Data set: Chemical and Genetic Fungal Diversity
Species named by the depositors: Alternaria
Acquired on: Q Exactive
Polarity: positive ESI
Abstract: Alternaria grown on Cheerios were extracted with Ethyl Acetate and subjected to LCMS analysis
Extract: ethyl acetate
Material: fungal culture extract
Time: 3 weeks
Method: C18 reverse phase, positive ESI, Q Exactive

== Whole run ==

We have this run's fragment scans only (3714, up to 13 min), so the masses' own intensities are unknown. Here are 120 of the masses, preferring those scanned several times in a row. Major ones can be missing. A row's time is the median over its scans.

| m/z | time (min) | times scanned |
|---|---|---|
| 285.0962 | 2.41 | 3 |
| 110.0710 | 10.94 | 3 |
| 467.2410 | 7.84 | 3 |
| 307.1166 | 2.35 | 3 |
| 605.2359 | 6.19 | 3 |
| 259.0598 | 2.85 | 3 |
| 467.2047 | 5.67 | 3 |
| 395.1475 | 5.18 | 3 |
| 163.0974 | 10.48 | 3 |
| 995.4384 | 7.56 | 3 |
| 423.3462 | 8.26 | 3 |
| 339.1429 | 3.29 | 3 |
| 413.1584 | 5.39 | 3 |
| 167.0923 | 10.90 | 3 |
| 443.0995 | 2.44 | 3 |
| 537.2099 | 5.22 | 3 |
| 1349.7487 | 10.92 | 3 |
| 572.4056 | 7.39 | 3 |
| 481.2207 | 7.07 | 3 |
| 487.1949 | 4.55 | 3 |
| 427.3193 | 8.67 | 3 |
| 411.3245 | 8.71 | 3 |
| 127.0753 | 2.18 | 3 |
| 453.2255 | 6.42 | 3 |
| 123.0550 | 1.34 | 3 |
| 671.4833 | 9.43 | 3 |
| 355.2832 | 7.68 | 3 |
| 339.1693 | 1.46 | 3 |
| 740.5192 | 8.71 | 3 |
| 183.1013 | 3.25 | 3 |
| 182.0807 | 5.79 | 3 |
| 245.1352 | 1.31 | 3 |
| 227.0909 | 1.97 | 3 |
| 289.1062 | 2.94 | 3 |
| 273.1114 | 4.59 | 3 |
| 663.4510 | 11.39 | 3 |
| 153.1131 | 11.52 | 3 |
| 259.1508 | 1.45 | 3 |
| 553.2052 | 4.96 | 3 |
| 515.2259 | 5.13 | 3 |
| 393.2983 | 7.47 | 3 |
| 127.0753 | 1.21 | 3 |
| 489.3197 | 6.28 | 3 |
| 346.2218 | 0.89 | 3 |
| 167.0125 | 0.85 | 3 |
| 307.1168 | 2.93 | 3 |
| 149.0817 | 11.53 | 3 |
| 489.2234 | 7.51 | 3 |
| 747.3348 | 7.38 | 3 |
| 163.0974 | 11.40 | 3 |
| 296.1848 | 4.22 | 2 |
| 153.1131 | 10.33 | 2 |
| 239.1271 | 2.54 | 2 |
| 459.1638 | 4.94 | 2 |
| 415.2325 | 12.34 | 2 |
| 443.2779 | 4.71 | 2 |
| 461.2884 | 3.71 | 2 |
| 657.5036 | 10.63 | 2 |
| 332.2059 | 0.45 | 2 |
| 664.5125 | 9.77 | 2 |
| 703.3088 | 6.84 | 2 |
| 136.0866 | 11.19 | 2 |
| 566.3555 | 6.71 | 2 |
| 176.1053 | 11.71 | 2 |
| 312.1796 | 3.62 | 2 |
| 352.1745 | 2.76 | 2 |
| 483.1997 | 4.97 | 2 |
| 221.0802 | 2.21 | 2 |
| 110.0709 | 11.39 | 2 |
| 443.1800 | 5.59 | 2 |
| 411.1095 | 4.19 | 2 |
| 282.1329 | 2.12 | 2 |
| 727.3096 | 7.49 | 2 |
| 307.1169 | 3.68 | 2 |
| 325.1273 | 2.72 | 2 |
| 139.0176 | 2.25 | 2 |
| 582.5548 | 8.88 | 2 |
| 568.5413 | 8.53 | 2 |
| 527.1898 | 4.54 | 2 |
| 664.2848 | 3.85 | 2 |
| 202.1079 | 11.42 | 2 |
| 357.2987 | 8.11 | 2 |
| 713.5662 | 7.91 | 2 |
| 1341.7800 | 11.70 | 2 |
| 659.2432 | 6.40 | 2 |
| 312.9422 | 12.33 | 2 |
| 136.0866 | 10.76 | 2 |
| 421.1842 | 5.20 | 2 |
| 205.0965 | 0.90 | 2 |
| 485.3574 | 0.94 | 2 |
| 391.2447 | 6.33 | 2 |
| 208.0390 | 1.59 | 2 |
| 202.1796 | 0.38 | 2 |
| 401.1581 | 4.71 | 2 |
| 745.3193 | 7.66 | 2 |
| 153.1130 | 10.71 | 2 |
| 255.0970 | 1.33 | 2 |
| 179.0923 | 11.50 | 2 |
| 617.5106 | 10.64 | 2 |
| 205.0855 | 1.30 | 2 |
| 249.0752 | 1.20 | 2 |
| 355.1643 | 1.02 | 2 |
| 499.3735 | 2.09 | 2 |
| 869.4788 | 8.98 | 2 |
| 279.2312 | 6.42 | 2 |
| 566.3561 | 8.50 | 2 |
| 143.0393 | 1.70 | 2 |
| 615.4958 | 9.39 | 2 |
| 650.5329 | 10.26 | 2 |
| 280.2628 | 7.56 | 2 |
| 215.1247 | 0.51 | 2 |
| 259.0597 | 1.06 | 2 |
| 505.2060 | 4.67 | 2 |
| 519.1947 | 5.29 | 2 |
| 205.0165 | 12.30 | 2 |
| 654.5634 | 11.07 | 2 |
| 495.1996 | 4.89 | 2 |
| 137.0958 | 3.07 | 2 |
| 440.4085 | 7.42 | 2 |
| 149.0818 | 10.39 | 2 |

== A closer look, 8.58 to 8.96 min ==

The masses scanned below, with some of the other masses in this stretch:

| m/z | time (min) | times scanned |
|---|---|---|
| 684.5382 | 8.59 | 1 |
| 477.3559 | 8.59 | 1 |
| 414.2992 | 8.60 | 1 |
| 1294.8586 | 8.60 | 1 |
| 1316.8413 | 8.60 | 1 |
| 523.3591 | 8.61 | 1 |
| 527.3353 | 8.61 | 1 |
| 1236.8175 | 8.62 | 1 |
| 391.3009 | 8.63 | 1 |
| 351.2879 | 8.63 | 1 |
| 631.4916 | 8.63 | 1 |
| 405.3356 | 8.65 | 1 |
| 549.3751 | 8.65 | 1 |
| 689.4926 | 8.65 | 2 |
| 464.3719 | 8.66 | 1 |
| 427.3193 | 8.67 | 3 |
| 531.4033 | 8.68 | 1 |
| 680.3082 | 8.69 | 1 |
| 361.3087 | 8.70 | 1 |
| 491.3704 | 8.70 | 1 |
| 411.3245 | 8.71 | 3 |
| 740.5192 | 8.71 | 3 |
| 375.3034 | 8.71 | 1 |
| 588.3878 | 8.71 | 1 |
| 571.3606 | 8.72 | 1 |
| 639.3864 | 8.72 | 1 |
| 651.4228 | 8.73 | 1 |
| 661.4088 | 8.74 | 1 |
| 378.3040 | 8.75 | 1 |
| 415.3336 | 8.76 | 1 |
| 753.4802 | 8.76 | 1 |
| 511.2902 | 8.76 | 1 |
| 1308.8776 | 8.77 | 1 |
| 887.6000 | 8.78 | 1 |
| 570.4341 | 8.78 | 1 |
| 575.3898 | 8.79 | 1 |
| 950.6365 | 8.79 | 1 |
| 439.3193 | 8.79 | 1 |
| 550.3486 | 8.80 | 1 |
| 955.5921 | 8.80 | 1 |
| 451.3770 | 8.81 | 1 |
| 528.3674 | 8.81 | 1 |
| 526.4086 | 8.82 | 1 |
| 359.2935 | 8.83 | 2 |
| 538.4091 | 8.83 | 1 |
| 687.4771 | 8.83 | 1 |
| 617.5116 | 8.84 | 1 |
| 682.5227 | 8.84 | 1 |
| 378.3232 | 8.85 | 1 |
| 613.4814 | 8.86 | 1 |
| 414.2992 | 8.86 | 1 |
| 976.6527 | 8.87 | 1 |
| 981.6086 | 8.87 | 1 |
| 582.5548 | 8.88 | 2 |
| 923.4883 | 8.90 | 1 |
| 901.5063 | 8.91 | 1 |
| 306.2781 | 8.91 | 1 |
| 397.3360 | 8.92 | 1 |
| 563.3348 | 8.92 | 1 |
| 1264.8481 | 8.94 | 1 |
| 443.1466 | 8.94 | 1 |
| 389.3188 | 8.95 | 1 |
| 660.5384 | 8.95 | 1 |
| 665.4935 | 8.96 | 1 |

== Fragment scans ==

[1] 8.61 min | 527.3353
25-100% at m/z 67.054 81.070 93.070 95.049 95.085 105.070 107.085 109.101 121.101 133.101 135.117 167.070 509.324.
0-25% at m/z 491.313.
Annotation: Ion formula probably C32H47O6+. Estimated probability 0.87.
Fragment ions:
m/z 67.054 C5H7+
m/z 81.070 C6H9+
m/z 93.070 C7H9+
m/z 95.049 C6H7O+
m/z 95.085 C7H11+
m/z 105.070 C8H9+
m/z 107.085 C8H11+
m/z 109.101 C8H13+
m/z 121.101 C9H13+
m/z 133.101 C10H13+
m/z 135.117 C10H15+
m/z 167.070 C9H11O3+
m/z 491.313 C32H43O4+ loss of 2 H2O
m/z 509.324 C32H45O5+ loss of H2O

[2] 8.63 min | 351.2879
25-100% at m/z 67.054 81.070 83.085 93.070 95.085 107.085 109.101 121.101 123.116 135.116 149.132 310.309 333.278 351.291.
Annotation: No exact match. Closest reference: FA 18:1;O2 ([M+H-H2O]+ 297.2424), shifted by +54.0470 (+C4H6). That gives C22H39O3+. The scaffold is a hypothesis.
Fragment ions:
m/z 67.054 C5H7+
m/z 81.070 C6H9+
m/z 83.085 C6H11+
m/z 93.070 C7H9+
m/z 95.085 C7H11+
m/z 107.085 C8H11+
m/z 109.101 C8H13+
m/z 121.101 C9H13+
m/z 123.116 C9H15+
m/z 135.116 C10H15+
m/z 149.132 C11H17+
m/z 333.278 C22H37O2+ loss of H2O
m/z 351.291 C22H39O3+ (precursor)

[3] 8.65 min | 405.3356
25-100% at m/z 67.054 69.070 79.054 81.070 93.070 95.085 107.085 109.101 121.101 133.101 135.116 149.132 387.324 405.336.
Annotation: Ion formula C26H45O3+; adduct and structure open. Estimated probability 0.99.
Fragment ions:
m/z 67.054 C5H7+
m/z 69.070 C5H9+
m/z 79.054 C6H7+
m/z 81.070 C6H9+
m/z 93.070 C7H9+
m/z 95.085 C7H11+
m/z 107.085 C8H11+
m/z 109.101 C8H13+
m/z 121.101 C9H13+
m/z 133.101 C10H13+
m/z 135.116 C10H15+
m/z 149.132 C11H17+
m/z 387.324 C26H43O2+ loss of H2O
m/z 405.336 C26H45O3+ (precursor)

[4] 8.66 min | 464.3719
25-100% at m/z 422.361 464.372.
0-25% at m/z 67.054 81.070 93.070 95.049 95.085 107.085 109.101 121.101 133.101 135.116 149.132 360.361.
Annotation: Ion formula C28H50NO4+; adduct and structure open. Estimated probability 0.97.
Fragment ions:
m/z 67.054 C5H7+
m/z 81.070 C6H9+
m/z 93.070 C7H9+
m/z 95.049 C6H7O+
m/z 95.085 C7H11+
m/z 107.085 C8H11+
m/z 109.101 C8H13+
m/z 121.101 C9H13+
m/z 133.101 C10H13+
m/z 135.116 C10H15+
m/z 149.132 C11H17+
m/z 360.361 C25H46N+ loss of C3H4O4
m/z 422.361 C26H48NO3+ loss of C2H2O
m/z 464.372 C28H50NO4+ (precursor)

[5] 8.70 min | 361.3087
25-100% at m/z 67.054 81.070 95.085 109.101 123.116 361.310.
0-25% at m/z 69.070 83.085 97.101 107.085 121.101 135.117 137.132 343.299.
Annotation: A weak lead: FA 24:4, C24H40O2, [M+H]+. Estimated probability 0.75.
Fragment ions:
m/z 67.054 C5H7+
m/z 69.070 C5H9+
m/z 81.070 C6H9+
m/z 83.085 C6H11+
m/z 95.085 C7H11+
m/z 97.101 C7H13+
m/z 107.085 C8H11+
m/z 109.101 C8H13+
m/z 121.101 C9H13+
m/z 123.116 C9H15+
m/z 135.117 C10H15+
m/z 137.132 C10H17+
m/z 343.299 C24H39O+ loss of H2O
m/z 361.310 C24H41O2+ (precursor)

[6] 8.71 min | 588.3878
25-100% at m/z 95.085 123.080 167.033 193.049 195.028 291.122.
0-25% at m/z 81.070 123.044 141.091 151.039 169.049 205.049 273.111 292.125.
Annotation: Likely formula C34H50O7 ([M+NH4]+, ion C34H54NO7+). Estimated probability 0.98.
Fragment ions:
m/z 81.070 C6H9+
m/z 95.085 C7H11+
m/z 123.044 C7H7O2+
m/z 123.080 C8H11O+
m/z 141.091 C8H13O2+
m/z 151.039 C8H7O3+
m/z 167.033 C8H7O4+
m/z 169.049 C8H9O4+
m/z 193.049 C10H9O4+
m/z 195.028 C9H7O5+
m/z 205.049 C11H9O4+
m/z 273.111 C16H17O4+
m/z 291.122 C16H19O5+

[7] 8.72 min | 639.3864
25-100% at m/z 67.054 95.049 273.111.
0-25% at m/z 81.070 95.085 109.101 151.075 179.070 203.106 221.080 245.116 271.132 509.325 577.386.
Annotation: Ion formula C38H55O8+; adduct and structure open. Estimated probability 0.94.
Fragment ions:
m/z 67.054 C5H7+
m/z 81.070 C6H9+
m/z 95.049 C6H7O+
m/z 95.085 C7H11+
m/z 109.101 C8H13+
m/z 151.075 C9H11O2+
m/z 179.070 C10H11O3+
m/z 221.080 C12H13O4+
m/z 245.116 C15H17O3+
m/z 271.132 C17H19O3+
m/z 273.111 C16H17O4+
m/z 509.325 C32H45O5+ loss of C6H10O3
m/z 577.386 C37H53O5+ loss of CH2O3

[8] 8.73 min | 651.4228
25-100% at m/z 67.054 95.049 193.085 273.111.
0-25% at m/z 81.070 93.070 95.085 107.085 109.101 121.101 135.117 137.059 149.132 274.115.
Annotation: Ranked ion formulas (unconfirmed): C40H59O7+ 0.61; C33H64O10P+ 0.35. The first would be C40H58O7 as [M+H]+. Assuming C40H59O7+: assigned product ions: 273.111 C16H17O4+, 193.085 C11H13O3+, 149.132 C11H17+, 137.059 C8H9O2+, 135.117 C10H15+, 121.101 C9H13+, 109.101 C8H13+, 107.085 C8H11+, 95.085 C7H11+, 95.049 C6H7O+, 93.070 C7H9+, 81.070 C6H9+, 67.054 C5H7+.

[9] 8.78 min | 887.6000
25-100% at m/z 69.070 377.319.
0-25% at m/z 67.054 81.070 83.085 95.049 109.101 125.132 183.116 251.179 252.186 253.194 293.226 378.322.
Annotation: Fragments with one fitting formula: 125.132 C9H17+, 109.101 C8H13+, 95.049 C6H7O+, 83.085 C6H11+, 81.070 C6H9+, 69.070 C5H9+, 67.054 C5H7+.

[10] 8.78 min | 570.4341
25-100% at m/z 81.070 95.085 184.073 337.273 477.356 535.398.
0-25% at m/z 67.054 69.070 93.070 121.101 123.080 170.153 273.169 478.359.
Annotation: Ion formula probably C32H60NO7+.
Fragment ions:
m/z 67.054 C5H7+
m/z 69.070 C5H9+
m/z 81.070 C6H9+
m/z 93.070 C7H9+
m/z 95.085 C7H11+
m/z 121.101 C9H13+
m/z 123.080 C8H11O+
m/z 170.153 C10H20NO+
m/z 273.169 C14H25O5+
m/z 337.273 C21H37O3+
m/z 477.356 C29H49O5+
m/z 535.398 C32H55O6+ loss of H2O + NH3

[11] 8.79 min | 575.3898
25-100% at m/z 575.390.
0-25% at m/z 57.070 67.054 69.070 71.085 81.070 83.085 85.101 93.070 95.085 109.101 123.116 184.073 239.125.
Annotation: Fragments with one fitting formula: 123.116 C9H15+, 109.101 C8H13+, 95.085 C7H11+, 93.070 C7H9+, 85.101 C6H13+, 83.085 C6H11+, 81.070 C6H9+, 71.085 C5H11+, 69.070 C5H9+, 67.054 C5H7+, 57.070 C4H9+.

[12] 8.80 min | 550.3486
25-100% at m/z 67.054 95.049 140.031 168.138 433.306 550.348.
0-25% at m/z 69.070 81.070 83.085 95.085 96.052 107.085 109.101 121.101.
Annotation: Ion formula C32H49NNaO5+; adduct and structure open. Another ion of the same compound would help confirm this. Estimated probability 0.97.
Fragment ions:
m/z 67.054 C5H7+
m/z 69.070 C5H9+
m/z 81.070 C6H9+
m/z 83.085 C6H11+
m/z 95.049 C6H7O+
m/z 95.085 C7H11+
m/z 107.085 C8H11+
m/z 109.101 C8H13+
m/z 121.101 C9H13+
m/z 140.031 C4H7NNaO3+
m/z 168.138 C10H18NO+
m/z 433.306 C28H42NaO2+ loss of C4H7NO3
m/z 550.348 C32H49NNaO5+ (precursor)

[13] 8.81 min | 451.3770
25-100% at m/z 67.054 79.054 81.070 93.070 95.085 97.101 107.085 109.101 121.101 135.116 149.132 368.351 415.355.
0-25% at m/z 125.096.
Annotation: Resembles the [M+H]+ spectrum of Panaxatriol (CC1(C)CCCC(C)(C2CCC3(C)C2C(O)CC2C4(C)CCC(O)C(C)(C)C4C(O)CC23C)O1, m/z 477.3938); the precursor differs by -C2H2. Ion C28H51O4+, neutral C28H50O4. Probably C2H2 fewer; the site is not known. Treat the relationship as a lead only.
Fragment ions:
m/z 67.054 C5H7+
m/z 79.054 C6H7+
m/z 81.070 C6H9+
m/z 93.070 C7H9+
m/z 95.085 C7H11+
m/z 97.101 C7H13+
m/z 107.085 C8H11+
m/z 109.101 C8H13+
m/z 121.101 C9H13+
m/z 125.096 C8H13O+
m/z 135.116 C10H15+
m/z 149.132 C11H17+

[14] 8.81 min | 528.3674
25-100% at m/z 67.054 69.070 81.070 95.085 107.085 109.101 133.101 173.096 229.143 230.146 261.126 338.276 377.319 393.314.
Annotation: Ion formula C32H50NO5+; adduct and structure open. Estimated probability 0.99.
Fragment ions:
m/z 67.054 C5H7+
m/z 69.070 C5H9+
m/z 81.070 C6H9+
m/z 95.085 C7H11+
m/z 107.085 C8H11+
m/z 109.101 C8H13+
m/z 133.101 C10H13+
m/z 173.096 C12H13O+
m/z 229.143 C12H21O4+
m/z 261.126 C19H17O+
m/z 377.319 C28H41+ loss of C4H9NO5
m/z 393.314 C28H41O+ loss of C4H9NO4

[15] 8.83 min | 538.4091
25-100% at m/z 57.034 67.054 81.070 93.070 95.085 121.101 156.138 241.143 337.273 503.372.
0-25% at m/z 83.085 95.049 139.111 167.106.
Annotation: Ion formula C31H56NO6+; adduct and structure open. Estimated probability 1.00.
Fragment ions:
m/z 57.034 C3H5O+
m/z 67.054 C5H7+
m/z 81.070 C6H9+
m/z 83.085 C6H11+
m/z 93.070 C7H9+
m/z 95.049 C6H7O+
m/z 95.085 C7H11+
m/z 121.101 C9H13+
m/z 139.111 C9H15O+
m/z 156.138 C9H18NO+
m/z 167.106 C10H15O2+
m/z 241.143 C13H21O4+
m/z 337.273 C21H37O3+
m/z 503.372 C31H51O5+ loss of H2O + NH3

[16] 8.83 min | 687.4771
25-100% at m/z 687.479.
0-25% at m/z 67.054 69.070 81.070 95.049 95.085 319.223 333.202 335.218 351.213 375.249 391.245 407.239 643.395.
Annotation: Fragments with one fitting formula: 95.085 C7H11+, 95.049 C6H7O+, 81.070 C6H9+, 69.070 C5H9+, 67.054 C5H7+. Ranked ion formulas (unconfirmed): C39H68NaO8+ 0.13.

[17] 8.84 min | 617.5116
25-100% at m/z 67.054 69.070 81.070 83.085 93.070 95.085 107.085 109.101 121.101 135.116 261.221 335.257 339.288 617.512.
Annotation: Ion formula probably C39H69O5+. Estimated probability 0.70.
Fragment ions:
m/z 67.054 C5H7+
m/z 69.070 C5H9+
m/z 81.070 C6H9+
m/z 83.085 C6H11+
m/z 93.070 C7H9+
m/z 95.085 C7H11+
m/z 107.085 C8H11+
m/z 109.101 C8H13+
m/z 121.101 C9H13+
m/z 135.116 C10H15+
m/z 261.221 C18H29O+
m/z 335.257 C21H35O3+
m/z 339.288 C21H39O3+
m/z 617.512 C39H69O5+ (precursor)

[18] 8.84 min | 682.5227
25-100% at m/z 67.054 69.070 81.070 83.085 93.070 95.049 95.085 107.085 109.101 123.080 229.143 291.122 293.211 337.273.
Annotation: Ion formula probably C39H72NO8+.
Fragment ions:
m/z 67.054 C5H7+
m/z 69.070 C5H9+
m/z 81.070 C6H9+
m/z 83.085 C6H11+
m/z 93.070 C7H9+
m/z 95.049 C6H7O+
m/z 95.085 C7H11+
m/z 107.085 C8H11+
m/z 109.101 C8H13+
m/z 123.080 C8H11O+
m/z 229.143 C12H21O4+
m/z 291.122 C16H19O5+
m/z 293.211 C18H29O3+
m/z 337.273 C21H37O3+

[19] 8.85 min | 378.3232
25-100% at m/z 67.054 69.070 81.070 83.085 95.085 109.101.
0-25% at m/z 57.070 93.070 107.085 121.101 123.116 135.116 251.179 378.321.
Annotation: Ion formula probably C28H41+. The selected precursor is its M+1 isotope peak. Estimated probability 0.66.

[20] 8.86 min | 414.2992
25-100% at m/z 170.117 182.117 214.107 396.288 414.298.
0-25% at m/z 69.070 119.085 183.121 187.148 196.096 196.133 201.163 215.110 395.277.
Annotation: Likely formula C26H39NO3 ([M+H]+, ion C26H40NO3+).

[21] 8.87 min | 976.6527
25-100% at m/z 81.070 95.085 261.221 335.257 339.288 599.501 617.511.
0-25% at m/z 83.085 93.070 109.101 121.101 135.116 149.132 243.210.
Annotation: Fragments with one fitting formula: 149.132 C11H17+, 135.116 C10H15+, 121.101 C9H13+, 109.101 C8H13+, 95.085 C7H11+, 93.070 C7H9+, 83.085 C6H11+, 81.070 C6H9+.

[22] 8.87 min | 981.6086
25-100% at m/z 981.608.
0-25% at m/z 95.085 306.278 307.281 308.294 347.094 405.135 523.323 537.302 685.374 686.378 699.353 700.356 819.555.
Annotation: Mass differences fit C6H10O5 to 819.555. Fragments with one fitting formula: 95.085 C7H11+.

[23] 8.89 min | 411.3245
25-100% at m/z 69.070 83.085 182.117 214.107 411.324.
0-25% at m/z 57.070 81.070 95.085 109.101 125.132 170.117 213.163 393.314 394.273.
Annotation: Ion formula C28H43O2+; adduct and structure open. This scan alone may not settle the call. Estimated probability 0.92.
Fragment ions:
m/z 57.070 C4H9+
m/z 69.070 C5H9+
m/z 81.070 C6H9+
m/z 83.085 C6H11+
m/z 95.085 C7H11+
m/z 109.101 C8H13+
m/z 125.132 C9H17+
m/z 213.163 C16H21+ loss of C12H22O2
m/z 393.314 C28H41O+ loss of H2O
m/z 411.324 C28H43O2+ (precursor)

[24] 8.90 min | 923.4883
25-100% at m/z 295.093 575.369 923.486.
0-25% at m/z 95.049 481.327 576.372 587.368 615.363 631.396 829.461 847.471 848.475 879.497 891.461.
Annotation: Likely formula C53H72O12 ([M+Na]+, ion C53H72NaO12+). Another ion of the same compound would help confirm this. Estimated probability 0.79.
Fragment ions:
m/z 95.049 C6H7O+
m/z 295.093 C16H16NaO4+
m/z 481.327 C29H46NaO4+
m/z 575.369 C35H52NaO5+
m/z 587.368 C36H52NaO5+
m/z 615.363 C37H52NaO6+
m/z 829.461 C51H66NaO8+ loss of C2H6O4
m/z 847.471 C51H68NaO9+ loss of C2H4O3
m/z 879.497 C52H72NaO10+ loss of CO2
m/z 891.461 C52H68NaO11+ loss of CH4O
m/z 923.486 C53H72NaO12+ (precursor)

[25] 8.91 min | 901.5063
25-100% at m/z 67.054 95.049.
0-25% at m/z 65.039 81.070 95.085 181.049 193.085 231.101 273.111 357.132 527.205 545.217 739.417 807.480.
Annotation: Elutes with scan 24, and the two masses fit one molecule, C53H72O12, as [M+Na]+ there and [M+H]+ here. So this ion is probably C53H73O12+.
Fragment ions:
m/z 65.039 C5H5+
m/z 67.054 C5H7+
m/z 81.070 C6H9+
m/z 95.049 C6H7O+
m/z 95.085 C7H11+
m/z 181.049 C9H9O4+
m/z 193.085 C11H13O3+
m/z 231.101 C14H15O3+
m/z 273.111 C16H17O4+
m/z 357.132 C20H21O6+
m/z 527.205 C32H31O7+
m/z 545.217 C32H33O8+
m/z 739.417 C46H59O8+ loss of C7H14O4
m/z 807.480 C51H67O8+ loss of C2H6O4

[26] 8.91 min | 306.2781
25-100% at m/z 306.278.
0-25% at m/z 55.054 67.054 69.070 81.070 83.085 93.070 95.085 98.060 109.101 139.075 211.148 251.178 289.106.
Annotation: Ion formula C20H36NO+; adduct and structure open. Estimated probability 0.93.
Fragment ions:
m/z 55.054 C4H7+
m/z 67.054 C5H7+
m/z 69.070 C5H9+
m/z 81.070 C6H9+
m/z 83.085 C6H11+
m/z 93.070 C7H9+
m/z 95.085 C7H11+
m/z 98.060 C5H8NO+
m/z 109.101 C8H13+ loss of C12H23NO
m/z 306.278 C20H36NO+ (precursor)

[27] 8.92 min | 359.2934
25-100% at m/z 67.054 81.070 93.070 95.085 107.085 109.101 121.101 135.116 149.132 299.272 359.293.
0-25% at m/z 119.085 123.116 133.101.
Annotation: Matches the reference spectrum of Lithocholic acid. Formula C24H40O3, ion [M+H-H2O]+, structure CC(CCC(=O)O)C1CCC2C3CCC4CC(O)CCC4(C)C3CCC12C. No standard was run, so an isomer is possible.
Fragment ions:
m/z 67.054 C5H7+
m/z 81.070 C6H9+
m/z 93.070 C7H9+
m/z 95.085 C7H11+
m/z 107.085 C8H11+
m/z 109.101 C8H13+
m/z 119.085 C9H11+
m/z 121.101 C9H13+
m/z 123.116 C9H15+
m/z 133.101 C10H13+
m/z 135.116 C10H15+
m/z 149.132 C11H17+
m/z 359.293 C24H39O2+ (precursor)

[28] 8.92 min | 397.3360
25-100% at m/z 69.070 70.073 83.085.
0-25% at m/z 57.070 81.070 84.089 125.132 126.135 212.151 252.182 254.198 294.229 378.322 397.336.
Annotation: Fragments with one fitting formula: 125.132 C9H17+, 83.085 C6H11+, 81.070 C6H9+, 69.070 C5H9+, 57.070 C4H9+.

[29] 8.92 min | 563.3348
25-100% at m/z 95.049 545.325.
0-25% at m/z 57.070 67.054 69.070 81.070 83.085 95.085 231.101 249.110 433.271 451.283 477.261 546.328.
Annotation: Ion formula C35H47O6+; adduct and structure open. Estimated probability 0.95.
Fragment ions:
m/z 67.054 C5H7+
m/z 69.070 C5H9+
m/z 83.085 C6H11+
m/z 95.049 C6H7O+
m/z 451.283 C29H39O4+ loss of C6H8O2
m/z 477.261 C30H37O5+ loss of C5H10O
m/z 545.325 C35H45O5+ loss of H2O

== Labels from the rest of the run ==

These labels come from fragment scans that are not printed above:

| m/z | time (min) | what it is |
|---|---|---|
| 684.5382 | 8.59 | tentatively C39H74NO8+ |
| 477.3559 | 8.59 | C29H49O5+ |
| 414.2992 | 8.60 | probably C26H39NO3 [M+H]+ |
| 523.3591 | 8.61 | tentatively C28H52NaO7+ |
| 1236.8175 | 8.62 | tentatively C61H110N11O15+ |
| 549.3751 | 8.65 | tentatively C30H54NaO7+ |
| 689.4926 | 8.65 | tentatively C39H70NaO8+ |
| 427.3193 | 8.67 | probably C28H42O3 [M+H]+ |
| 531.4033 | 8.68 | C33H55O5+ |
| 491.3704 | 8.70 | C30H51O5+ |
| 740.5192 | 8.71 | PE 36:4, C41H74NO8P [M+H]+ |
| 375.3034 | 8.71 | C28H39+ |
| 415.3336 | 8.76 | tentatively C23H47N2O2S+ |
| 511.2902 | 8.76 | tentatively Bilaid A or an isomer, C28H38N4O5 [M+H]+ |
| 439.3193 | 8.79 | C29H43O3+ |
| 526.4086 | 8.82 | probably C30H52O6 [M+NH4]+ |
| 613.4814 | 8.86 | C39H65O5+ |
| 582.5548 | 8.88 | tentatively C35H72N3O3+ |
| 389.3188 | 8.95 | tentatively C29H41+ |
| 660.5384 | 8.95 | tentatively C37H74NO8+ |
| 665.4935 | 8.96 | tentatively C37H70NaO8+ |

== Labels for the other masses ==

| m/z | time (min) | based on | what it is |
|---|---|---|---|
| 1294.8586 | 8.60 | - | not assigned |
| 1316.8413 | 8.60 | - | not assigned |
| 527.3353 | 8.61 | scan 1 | tentatively C32H47O6+ |
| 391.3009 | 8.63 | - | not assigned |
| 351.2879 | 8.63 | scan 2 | C22H39O3+ |
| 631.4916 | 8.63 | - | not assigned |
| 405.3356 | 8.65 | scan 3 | C26H45O3+ |
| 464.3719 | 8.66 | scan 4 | C28H50NO4+ |
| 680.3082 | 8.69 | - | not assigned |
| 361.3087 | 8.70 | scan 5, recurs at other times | tentatively FA 24:4, C24H40O2 [M+H]+ (perhaps background, or a peak's tail) |
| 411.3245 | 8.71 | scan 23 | probably C28H43O2+ |
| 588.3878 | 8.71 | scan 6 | probably C34H50O7 [M+NH4]+ |
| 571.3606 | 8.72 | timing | probably [M+H]+ of the molecule that gives 588.3878 (C34H50O7) |
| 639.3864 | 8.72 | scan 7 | C38H55O8+ |
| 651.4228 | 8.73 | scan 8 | not assigned |
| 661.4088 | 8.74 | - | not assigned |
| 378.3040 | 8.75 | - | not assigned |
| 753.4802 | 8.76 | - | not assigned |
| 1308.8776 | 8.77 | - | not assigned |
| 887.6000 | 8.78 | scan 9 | not assigned |
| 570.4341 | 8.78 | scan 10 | tentatively C32H60NO7+ |
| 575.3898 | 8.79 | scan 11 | not assigned |
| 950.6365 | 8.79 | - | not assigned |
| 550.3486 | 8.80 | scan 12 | probably C32H49NNaO5+ |
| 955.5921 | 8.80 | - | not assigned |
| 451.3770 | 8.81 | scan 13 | probably C28H50O4 [M+H]+ |
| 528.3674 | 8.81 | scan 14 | C32H50NO5+ |
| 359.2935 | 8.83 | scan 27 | putatively Lithocholic acid, C24H40O3 [M+H-H2O]+ |
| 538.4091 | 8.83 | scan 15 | C31H56NO6+ |
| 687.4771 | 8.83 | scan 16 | not assigned |
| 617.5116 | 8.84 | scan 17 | tentatively C39H69O5+ |
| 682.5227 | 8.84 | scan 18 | tentatively C39H72NO8+ |
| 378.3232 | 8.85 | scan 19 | perhaps an isotope peak of C28H41+ |
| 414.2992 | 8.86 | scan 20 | probably C26H39NO3 [M+H]+ |
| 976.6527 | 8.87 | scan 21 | not assigned |
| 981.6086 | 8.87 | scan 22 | not assigned |
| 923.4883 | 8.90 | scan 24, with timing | probably [M+Na]+ of the molecule that gives 901.5063 (C53H72O12) |
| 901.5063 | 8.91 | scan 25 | probably C53H72O12 [M+H]+ |
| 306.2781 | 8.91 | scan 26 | C20H36NO+ |
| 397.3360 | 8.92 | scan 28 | not assigned |
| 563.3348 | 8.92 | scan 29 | C35H47O6+ |
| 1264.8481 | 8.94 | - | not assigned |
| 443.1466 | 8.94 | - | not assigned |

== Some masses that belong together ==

- At 8.71 min, 2 masses probably come from one molecule, C34H50O7: 588.3878 [M+NH4]+ and 571.3606 [M+H]+.
- At 8.91 min, 2 masses probably come from one molecule, C53H72O12: 901.5063 [M+H]+ and 923.4883 [M+Na]+.